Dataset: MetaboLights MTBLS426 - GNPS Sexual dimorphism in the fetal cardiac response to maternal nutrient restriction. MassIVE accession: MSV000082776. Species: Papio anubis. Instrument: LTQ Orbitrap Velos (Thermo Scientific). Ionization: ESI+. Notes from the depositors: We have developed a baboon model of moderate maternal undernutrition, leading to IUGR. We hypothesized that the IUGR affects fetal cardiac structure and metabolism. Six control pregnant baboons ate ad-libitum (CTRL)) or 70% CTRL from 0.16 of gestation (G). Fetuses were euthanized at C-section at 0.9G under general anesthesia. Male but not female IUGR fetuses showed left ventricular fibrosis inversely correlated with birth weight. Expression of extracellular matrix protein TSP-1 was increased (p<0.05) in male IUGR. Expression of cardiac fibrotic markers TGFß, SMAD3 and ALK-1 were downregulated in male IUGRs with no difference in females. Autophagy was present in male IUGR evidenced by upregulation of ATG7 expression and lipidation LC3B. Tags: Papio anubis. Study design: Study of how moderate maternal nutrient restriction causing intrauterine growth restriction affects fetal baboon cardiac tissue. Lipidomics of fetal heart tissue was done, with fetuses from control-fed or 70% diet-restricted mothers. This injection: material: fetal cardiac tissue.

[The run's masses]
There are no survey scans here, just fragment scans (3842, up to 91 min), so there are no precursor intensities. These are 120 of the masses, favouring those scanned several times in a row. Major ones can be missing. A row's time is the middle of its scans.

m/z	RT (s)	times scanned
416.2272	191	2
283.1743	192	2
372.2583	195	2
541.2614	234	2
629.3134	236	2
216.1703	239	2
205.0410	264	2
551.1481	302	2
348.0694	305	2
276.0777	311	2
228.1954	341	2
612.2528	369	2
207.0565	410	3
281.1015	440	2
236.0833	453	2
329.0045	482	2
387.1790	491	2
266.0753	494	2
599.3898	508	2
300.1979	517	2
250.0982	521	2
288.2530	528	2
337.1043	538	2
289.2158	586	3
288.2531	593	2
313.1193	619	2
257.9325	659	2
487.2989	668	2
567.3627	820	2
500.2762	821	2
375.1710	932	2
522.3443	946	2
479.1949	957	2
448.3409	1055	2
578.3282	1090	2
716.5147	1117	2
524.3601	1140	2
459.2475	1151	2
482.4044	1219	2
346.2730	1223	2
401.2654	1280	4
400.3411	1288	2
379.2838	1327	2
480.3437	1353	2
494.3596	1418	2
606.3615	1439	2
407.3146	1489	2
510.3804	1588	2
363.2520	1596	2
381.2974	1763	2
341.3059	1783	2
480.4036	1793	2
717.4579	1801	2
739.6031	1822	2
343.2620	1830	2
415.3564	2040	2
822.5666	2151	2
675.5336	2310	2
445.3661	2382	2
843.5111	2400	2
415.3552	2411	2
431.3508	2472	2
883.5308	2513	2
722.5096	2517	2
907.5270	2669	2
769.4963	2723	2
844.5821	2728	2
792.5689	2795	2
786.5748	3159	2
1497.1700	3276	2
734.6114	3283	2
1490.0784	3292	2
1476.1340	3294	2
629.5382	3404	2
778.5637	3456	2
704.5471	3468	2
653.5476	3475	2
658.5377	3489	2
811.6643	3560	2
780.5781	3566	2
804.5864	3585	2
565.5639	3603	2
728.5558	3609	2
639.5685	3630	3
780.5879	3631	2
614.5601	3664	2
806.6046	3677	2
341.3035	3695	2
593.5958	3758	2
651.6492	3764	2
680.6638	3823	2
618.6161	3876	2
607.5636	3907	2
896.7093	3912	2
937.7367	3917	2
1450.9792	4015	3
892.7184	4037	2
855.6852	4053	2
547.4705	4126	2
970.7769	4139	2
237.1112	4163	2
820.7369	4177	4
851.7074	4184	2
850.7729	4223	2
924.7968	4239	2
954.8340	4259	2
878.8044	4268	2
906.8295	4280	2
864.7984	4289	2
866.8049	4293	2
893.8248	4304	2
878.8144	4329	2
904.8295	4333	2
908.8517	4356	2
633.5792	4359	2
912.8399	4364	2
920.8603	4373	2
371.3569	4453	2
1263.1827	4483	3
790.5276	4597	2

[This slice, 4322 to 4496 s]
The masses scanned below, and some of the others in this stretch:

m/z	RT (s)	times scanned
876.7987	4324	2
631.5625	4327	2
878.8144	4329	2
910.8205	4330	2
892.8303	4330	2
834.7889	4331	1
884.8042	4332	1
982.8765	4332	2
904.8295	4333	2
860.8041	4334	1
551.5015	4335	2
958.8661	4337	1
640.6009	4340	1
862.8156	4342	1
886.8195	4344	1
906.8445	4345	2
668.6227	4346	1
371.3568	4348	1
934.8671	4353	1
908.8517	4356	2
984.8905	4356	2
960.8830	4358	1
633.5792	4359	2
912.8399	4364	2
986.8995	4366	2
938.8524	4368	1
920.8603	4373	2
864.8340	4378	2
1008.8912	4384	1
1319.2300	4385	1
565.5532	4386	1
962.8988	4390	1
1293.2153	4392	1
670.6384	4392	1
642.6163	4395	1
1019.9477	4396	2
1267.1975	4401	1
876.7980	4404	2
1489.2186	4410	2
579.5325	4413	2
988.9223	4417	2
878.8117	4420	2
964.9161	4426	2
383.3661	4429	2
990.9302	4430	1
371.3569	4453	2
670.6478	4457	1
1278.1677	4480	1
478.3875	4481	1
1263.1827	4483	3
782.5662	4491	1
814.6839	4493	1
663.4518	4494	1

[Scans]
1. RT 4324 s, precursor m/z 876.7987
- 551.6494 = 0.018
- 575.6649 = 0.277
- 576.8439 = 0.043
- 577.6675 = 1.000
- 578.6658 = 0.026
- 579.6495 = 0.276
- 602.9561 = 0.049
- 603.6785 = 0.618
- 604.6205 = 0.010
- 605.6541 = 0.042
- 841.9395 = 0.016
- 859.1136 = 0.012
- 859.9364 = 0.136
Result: Composition C55H106NO6+; not identified further. A better scan would help confirm this.

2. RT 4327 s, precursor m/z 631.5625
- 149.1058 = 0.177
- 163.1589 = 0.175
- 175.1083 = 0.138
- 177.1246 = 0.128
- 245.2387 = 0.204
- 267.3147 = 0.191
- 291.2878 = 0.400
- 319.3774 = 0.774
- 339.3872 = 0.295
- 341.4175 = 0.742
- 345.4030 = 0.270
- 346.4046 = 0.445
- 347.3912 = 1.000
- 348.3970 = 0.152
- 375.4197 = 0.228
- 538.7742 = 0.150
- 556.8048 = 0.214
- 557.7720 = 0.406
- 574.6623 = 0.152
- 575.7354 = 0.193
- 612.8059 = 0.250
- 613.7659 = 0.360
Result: Composition C41H75O4+; not identified further. A better scan would help confirm this. Much of the strong signal is not assigned to this ion.

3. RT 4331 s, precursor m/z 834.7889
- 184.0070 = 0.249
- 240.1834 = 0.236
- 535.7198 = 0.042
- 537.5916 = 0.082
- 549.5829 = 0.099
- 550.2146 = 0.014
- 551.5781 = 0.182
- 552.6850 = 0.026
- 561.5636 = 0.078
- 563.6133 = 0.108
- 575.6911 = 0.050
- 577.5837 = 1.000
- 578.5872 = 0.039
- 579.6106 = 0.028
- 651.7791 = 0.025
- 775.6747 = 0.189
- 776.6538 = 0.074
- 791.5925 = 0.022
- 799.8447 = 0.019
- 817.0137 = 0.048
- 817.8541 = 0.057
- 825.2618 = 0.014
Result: Tentative composition C53H104NO5+.

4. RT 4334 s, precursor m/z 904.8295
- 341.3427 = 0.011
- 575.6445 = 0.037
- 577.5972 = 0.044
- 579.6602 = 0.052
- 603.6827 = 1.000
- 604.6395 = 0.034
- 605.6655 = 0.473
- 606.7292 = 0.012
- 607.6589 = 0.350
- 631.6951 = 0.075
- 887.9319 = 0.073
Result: Composition C57H110NO6+; not identified further. A better scan would help confirm this.

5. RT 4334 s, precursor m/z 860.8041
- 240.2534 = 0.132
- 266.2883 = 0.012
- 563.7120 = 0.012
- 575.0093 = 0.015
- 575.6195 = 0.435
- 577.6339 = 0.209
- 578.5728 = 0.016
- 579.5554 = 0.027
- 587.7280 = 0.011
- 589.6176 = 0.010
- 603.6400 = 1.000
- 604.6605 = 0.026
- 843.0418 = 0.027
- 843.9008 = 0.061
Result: Tentative composition C55H106NO5+. Confidence 0.58.
Peak assignments: 603.6400 C42H83O+

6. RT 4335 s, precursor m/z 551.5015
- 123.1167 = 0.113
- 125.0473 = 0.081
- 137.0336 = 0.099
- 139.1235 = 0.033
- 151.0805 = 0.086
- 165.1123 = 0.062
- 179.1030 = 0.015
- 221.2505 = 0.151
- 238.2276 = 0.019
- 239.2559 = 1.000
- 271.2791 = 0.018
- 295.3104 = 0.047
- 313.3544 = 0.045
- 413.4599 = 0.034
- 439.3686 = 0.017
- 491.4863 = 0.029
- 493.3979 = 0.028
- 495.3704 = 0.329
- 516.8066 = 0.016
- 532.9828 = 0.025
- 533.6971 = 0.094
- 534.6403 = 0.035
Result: Composition C35H67O4+; not identified further. A better scan would help confirm this.

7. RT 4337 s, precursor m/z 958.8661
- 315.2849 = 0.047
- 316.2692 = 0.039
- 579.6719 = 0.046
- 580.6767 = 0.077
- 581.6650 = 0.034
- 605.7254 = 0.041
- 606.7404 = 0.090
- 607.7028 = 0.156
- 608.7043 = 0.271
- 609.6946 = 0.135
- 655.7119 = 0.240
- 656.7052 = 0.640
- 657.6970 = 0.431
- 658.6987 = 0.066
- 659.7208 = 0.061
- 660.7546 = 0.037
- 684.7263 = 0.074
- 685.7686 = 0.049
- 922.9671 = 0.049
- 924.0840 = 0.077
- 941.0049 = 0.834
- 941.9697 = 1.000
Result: Tentative composition C61H114NO6+. The selected precursor is its M+2 isotope peak.

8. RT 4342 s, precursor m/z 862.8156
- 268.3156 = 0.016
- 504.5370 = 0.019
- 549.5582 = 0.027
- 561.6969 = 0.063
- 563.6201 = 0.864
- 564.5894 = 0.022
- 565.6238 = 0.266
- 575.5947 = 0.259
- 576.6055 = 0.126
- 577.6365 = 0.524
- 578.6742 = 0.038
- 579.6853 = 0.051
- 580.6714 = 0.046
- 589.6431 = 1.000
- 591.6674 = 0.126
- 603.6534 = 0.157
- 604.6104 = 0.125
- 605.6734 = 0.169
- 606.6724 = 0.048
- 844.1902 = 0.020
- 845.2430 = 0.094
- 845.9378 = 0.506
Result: Tentative composition C55H108NO5+. A better scan would help confirm this.

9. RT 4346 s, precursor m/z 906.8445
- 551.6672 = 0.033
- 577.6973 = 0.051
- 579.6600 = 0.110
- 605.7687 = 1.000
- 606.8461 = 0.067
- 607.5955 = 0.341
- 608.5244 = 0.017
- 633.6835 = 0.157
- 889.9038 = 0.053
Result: Tentative composition C57H112NO6+.

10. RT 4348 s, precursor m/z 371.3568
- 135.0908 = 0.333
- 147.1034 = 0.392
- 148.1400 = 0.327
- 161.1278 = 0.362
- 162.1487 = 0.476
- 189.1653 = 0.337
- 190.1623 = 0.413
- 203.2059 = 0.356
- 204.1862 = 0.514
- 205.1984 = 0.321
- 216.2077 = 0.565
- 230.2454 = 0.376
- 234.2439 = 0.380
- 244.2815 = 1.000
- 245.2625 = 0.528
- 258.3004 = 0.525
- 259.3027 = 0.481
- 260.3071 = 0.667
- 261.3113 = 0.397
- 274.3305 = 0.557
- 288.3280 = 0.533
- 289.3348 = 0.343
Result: By mass alone: 162.1487 C8H20NO2+, 135.0908 C8H11N2+. No confident formula. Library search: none.

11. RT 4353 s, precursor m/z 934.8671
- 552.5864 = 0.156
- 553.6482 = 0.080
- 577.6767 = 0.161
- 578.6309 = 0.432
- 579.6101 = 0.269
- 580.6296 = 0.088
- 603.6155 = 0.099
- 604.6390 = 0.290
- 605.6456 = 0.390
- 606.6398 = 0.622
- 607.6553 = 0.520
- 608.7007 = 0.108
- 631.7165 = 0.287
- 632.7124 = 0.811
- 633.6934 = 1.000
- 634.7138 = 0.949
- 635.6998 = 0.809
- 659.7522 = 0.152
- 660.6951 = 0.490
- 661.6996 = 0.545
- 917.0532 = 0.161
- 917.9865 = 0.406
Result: Composition C59H114NO6+; not identified further. The selected precursor is its M+2 isotope peak.

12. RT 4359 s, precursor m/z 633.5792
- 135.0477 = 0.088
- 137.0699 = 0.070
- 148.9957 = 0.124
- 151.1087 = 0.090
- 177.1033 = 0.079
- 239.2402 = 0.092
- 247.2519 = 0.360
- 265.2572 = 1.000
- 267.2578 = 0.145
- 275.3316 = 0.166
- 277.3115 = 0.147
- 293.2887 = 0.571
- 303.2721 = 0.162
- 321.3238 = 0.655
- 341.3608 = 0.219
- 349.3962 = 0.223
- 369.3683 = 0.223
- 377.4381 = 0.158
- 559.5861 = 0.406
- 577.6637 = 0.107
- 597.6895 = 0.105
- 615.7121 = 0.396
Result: Tentative composition C41H77O4+. A better scan would help confirm this. Much of the strong signal is not assigned to this ion.

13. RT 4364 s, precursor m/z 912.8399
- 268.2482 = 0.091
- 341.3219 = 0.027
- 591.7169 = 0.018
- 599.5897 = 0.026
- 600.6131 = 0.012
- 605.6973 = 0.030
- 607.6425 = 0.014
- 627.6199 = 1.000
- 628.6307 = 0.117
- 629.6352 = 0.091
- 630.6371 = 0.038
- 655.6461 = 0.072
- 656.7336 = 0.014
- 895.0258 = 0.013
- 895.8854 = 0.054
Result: Tentative composition C59H110NO5+. A better scan would help confirm this.

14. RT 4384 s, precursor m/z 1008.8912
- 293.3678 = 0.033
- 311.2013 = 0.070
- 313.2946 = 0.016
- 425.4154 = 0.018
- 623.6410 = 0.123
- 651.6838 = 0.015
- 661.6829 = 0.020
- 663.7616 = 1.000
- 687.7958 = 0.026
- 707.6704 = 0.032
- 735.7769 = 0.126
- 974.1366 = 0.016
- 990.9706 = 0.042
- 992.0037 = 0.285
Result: Tentative composition C65H118NO6+.

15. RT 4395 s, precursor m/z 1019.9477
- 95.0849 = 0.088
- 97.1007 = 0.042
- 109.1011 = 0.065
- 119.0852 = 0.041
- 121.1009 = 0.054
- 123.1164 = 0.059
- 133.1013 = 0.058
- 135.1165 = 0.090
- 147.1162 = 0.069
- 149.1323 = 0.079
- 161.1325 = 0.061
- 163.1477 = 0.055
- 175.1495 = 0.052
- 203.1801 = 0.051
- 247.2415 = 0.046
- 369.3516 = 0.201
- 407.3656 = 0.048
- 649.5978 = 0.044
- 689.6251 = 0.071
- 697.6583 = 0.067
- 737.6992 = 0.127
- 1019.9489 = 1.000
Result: By mass alone: 163.1477 C12H19+, 161.1325 C12H17+, 149.1323 C11H17+, 147.1162 C11H15+, 135.1165 C10H15+, 133.1013 C10H13+, 123.1164 C9H15+, 121.1009 C9H13+, 119.0852 C9H11+, 109.1011 C8H13+, 97.1007 C7H13+, 95.0849 C7H11+. No confident formula. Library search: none.

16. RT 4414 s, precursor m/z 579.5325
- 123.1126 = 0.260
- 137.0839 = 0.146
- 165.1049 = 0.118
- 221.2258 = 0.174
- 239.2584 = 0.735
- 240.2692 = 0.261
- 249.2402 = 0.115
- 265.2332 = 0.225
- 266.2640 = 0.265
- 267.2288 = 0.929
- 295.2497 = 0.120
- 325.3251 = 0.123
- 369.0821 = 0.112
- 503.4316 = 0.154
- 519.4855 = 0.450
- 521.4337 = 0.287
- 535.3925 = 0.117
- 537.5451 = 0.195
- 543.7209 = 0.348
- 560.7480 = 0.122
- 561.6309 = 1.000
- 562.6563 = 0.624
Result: Composition C37H71O4+; not identified further. A better scan would help confirm this. Much of the strong signal is not assigned to this ion.

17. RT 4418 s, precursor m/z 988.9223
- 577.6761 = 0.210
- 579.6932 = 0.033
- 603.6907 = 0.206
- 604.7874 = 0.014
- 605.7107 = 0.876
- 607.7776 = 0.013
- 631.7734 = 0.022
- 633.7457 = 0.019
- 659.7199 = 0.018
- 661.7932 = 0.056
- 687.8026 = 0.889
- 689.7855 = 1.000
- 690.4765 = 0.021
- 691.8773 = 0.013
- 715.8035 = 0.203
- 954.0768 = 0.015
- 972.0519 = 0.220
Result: Likely formula C63H118O6 ([M+NH4]+, ion C63H122NO6+).

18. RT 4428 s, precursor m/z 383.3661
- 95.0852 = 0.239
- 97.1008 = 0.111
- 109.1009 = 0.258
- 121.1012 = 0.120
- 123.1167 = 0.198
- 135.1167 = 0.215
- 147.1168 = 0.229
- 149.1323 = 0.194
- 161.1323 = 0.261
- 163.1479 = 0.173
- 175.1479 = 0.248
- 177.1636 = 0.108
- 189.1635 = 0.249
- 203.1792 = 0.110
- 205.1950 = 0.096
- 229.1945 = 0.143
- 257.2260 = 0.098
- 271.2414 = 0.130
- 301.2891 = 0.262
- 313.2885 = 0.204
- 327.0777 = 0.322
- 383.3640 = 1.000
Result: Composition C28H47+; not identified further. Confidence 0.95. Likely class: Steroids and steroid derivatives.
Peak assignments: 95.0852 C7H11+ | 97.1008 C7H13+ | 109.1009 C8H13+ | 121.1012 C9H13+ | 123.1167 C9H15+ | 135.1167 C10H15+ | 147.1168 C11H15+ | 149.1323 C11H17+ | 161.1323 C12H17+ | 163.1479 C12H19+ | 175.1479 C13H19+ | 177.1636 C13H21+ | 189.1635 C14H21+ | 203.1792 C15H23+ | 205.1950 C15H25+ | 229.1945 C17H25+ | 257.2260 C19H29+ | 271.2414 C20H31+ | 301.2891 C22H37+ (C6H10 lost) | 313.2885 C23H37+ (C5H10 lost) | 383.3640 C28H47+ (precursor)

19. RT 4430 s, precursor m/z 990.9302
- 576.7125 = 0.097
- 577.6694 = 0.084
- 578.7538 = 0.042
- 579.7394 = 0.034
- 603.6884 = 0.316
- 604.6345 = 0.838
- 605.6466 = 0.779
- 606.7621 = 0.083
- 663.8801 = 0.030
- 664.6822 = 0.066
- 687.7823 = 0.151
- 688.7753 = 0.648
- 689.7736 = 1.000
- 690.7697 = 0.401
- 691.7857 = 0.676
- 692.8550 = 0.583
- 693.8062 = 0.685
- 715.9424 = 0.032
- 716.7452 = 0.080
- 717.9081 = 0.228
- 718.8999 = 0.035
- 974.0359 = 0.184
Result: Tentative composition C63H122NO6+. The selected precursor is its M+2 isotope peak.

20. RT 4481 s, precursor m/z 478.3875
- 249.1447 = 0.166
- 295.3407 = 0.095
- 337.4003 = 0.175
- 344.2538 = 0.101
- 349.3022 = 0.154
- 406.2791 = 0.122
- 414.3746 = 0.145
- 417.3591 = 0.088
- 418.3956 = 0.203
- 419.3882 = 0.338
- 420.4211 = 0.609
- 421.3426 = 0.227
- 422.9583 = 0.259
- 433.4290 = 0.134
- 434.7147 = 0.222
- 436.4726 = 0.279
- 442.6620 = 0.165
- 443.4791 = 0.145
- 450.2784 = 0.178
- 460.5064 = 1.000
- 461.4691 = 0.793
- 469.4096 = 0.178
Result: Tentative composition C29H52NO4+. Much of the strong signal is not assigned to this ion.

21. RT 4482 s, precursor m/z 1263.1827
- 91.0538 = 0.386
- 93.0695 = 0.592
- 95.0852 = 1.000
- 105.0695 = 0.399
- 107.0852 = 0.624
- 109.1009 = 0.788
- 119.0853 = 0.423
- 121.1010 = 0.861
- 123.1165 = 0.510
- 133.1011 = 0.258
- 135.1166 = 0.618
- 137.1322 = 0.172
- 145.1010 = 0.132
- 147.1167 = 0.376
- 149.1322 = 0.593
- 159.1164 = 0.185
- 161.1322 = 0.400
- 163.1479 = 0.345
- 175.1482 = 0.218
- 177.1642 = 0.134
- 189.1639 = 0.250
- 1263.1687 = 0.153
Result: By mass alone: 163.1479 C12H19+, 161.1322 C12H17+, 159.1164 C12H15+, 149.1322 C11H17+, 147.1167 C11H15+, 145.1010 C11H13+, 137.1322 C10H17+, 135.1166 C10H15+, 133.1011 C10H13+, 123.1165 C9H15+, 121.1010 C9H13+, 119.0853 C9H11+, 109.1009 C8H13+, 107.0852 C8H11+, 105.0695 C8H9+, 95.0852 C7H11+, 93.0695 C7H9+, 91.0538 C7H7+. Possible markers: 91.0538 (benzyl or tropylium). No confident formula. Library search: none.

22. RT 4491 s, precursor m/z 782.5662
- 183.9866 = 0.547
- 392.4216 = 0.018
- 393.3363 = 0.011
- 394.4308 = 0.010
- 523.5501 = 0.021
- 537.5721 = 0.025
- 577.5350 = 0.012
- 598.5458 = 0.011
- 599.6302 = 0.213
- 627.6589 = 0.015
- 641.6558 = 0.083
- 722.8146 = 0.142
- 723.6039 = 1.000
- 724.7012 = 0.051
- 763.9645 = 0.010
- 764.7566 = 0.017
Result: Tentative composition C44H81NO8P+. A better scan would help confirm this.

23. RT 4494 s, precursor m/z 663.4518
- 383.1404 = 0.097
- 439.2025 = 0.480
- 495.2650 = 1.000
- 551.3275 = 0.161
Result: [M+H]+ of C42H63O4P; probably Tris(2,4-di-tert-butylphenyl)phosphate, CC(C)(C)c1ccc(OP(=O)(Oc2ccc(C(C)(C)C)cc2C(C)(C)C)Oc2ccc(C(C)(C)C)cc2C(C)(C)C)c(C(C)(C)C)c1 or a near isomer. Confidence 0.83. Likely class: Organic phosphoric acids and derivatives.
Structure candidates for C42H63O4P [M+H]+, most likely first: 0.43 Tris(2,4-di-tert-butylphenyl)phosphate, CC(C)(C)c1ccc(OP(=O)(Oc2ccc(C(C)(C)C)cc2C(C)(C)C)Oc2ccc(C(C)(C)C)cc2C(C)(C)C)c(C(C)(C)C)c1 | 0.03 tris(3,5-ditert-butylphenyl) phosphate, CC(C)(C)c1cc(OP(=O)(Oc2cc(C(C)(C)C)cc(C(C)(C)C)c2)Oc2cc(C(C)(C)C)cc(C(C)(C)C)c2)cc(C(C)(C)C)c1 | 0.54 not listed
Peak assignments: 383.1404 C22H24O4P+ | 439.2025 C26H32O4P+ | 495.2650 C30H40O4P+ | 551.3275 C34H48O4P+

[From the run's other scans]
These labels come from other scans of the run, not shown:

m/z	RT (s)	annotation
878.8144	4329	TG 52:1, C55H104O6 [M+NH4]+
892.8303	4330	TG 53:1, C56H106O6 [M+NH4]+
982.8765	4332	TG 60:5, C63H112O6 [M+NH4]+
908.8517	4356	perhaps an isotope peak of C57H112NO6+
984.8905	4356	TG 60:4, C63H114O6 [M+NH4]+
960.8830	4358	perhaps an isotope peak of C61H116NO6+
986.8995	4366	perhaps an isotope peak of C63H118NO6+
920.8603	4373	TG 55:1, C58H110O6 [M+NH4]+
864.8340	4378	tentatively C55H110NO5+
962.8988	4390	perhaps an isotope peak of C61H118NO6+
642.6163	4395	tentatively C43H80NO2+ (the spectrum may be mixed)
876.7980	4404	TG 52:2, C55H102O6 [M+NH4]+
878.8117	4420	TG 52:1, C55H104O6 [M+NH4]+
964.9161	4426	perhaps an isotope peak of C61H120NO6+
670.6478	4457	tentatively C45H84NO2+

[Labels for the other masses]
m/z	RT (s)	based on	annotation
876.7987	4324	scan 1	probably C55H106NO6+
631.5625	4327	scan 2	probably C41H75O4+ (the spectrum may be mixed)
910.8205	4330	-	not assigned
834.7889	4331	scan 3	tentatively C53H104NO5+
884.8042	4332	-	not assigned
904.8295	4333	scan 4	probably C57H110NO6+
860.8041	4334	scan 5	tentatively C55H106NO5+
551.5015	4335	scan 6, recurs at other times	probably C35H67O4+ (perhaps background, or a peak's tail)
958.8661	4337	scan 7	perhaps an isotope peak of C61H114NO6+
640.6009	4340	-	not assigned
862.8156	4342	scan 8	tentatively C55H108NO5+
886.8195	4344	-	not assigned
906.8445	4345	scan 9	tentatively C57H112NO6+
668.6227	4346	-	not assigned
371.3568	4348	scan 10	not assigned
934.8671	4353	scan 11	perhaps an isotope peak of C59H114NO6+
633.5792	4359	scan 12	tentatively C41H77O4+ (the spectrum may be mixed)
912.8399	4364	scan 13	tentatively C59H110NO5+
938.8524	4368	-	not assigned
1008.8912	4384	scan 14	tentatively C65H118NO6+
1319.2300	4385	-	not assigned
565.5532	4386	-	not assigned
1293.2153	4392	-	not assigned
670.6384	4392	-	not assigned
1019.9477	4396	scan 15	not assigned
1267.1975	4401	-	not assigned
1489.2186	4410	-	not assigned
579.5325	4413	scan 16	probably C37H71O4+ (the spectrum may be mixed)
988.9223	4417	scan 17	probably C63H118O6 [M+NH4]+
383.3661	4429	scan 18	C28H47+
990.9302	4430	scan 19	perhaps an isotope peak of C63H122NO6+
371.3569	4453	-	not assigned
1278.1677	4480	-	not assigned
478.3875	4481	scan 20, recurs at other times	tentatively C29H52NO4+ (the spectrum may be mixed) (perhaps background, or a peak's tail)
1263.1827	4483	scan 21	not assigned
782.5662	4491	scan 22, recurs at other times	tentatively C44H81NO8P+ (perhaps background, or a peak's tail)
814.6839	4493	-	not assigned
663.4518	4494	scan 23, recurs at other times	likely Tris(2,4-di-tert-butylphenyl)phosphate or an isomer, C42H63O4P [M+H]+, usually a lab contaminant (perhaps background, or a peak's tail)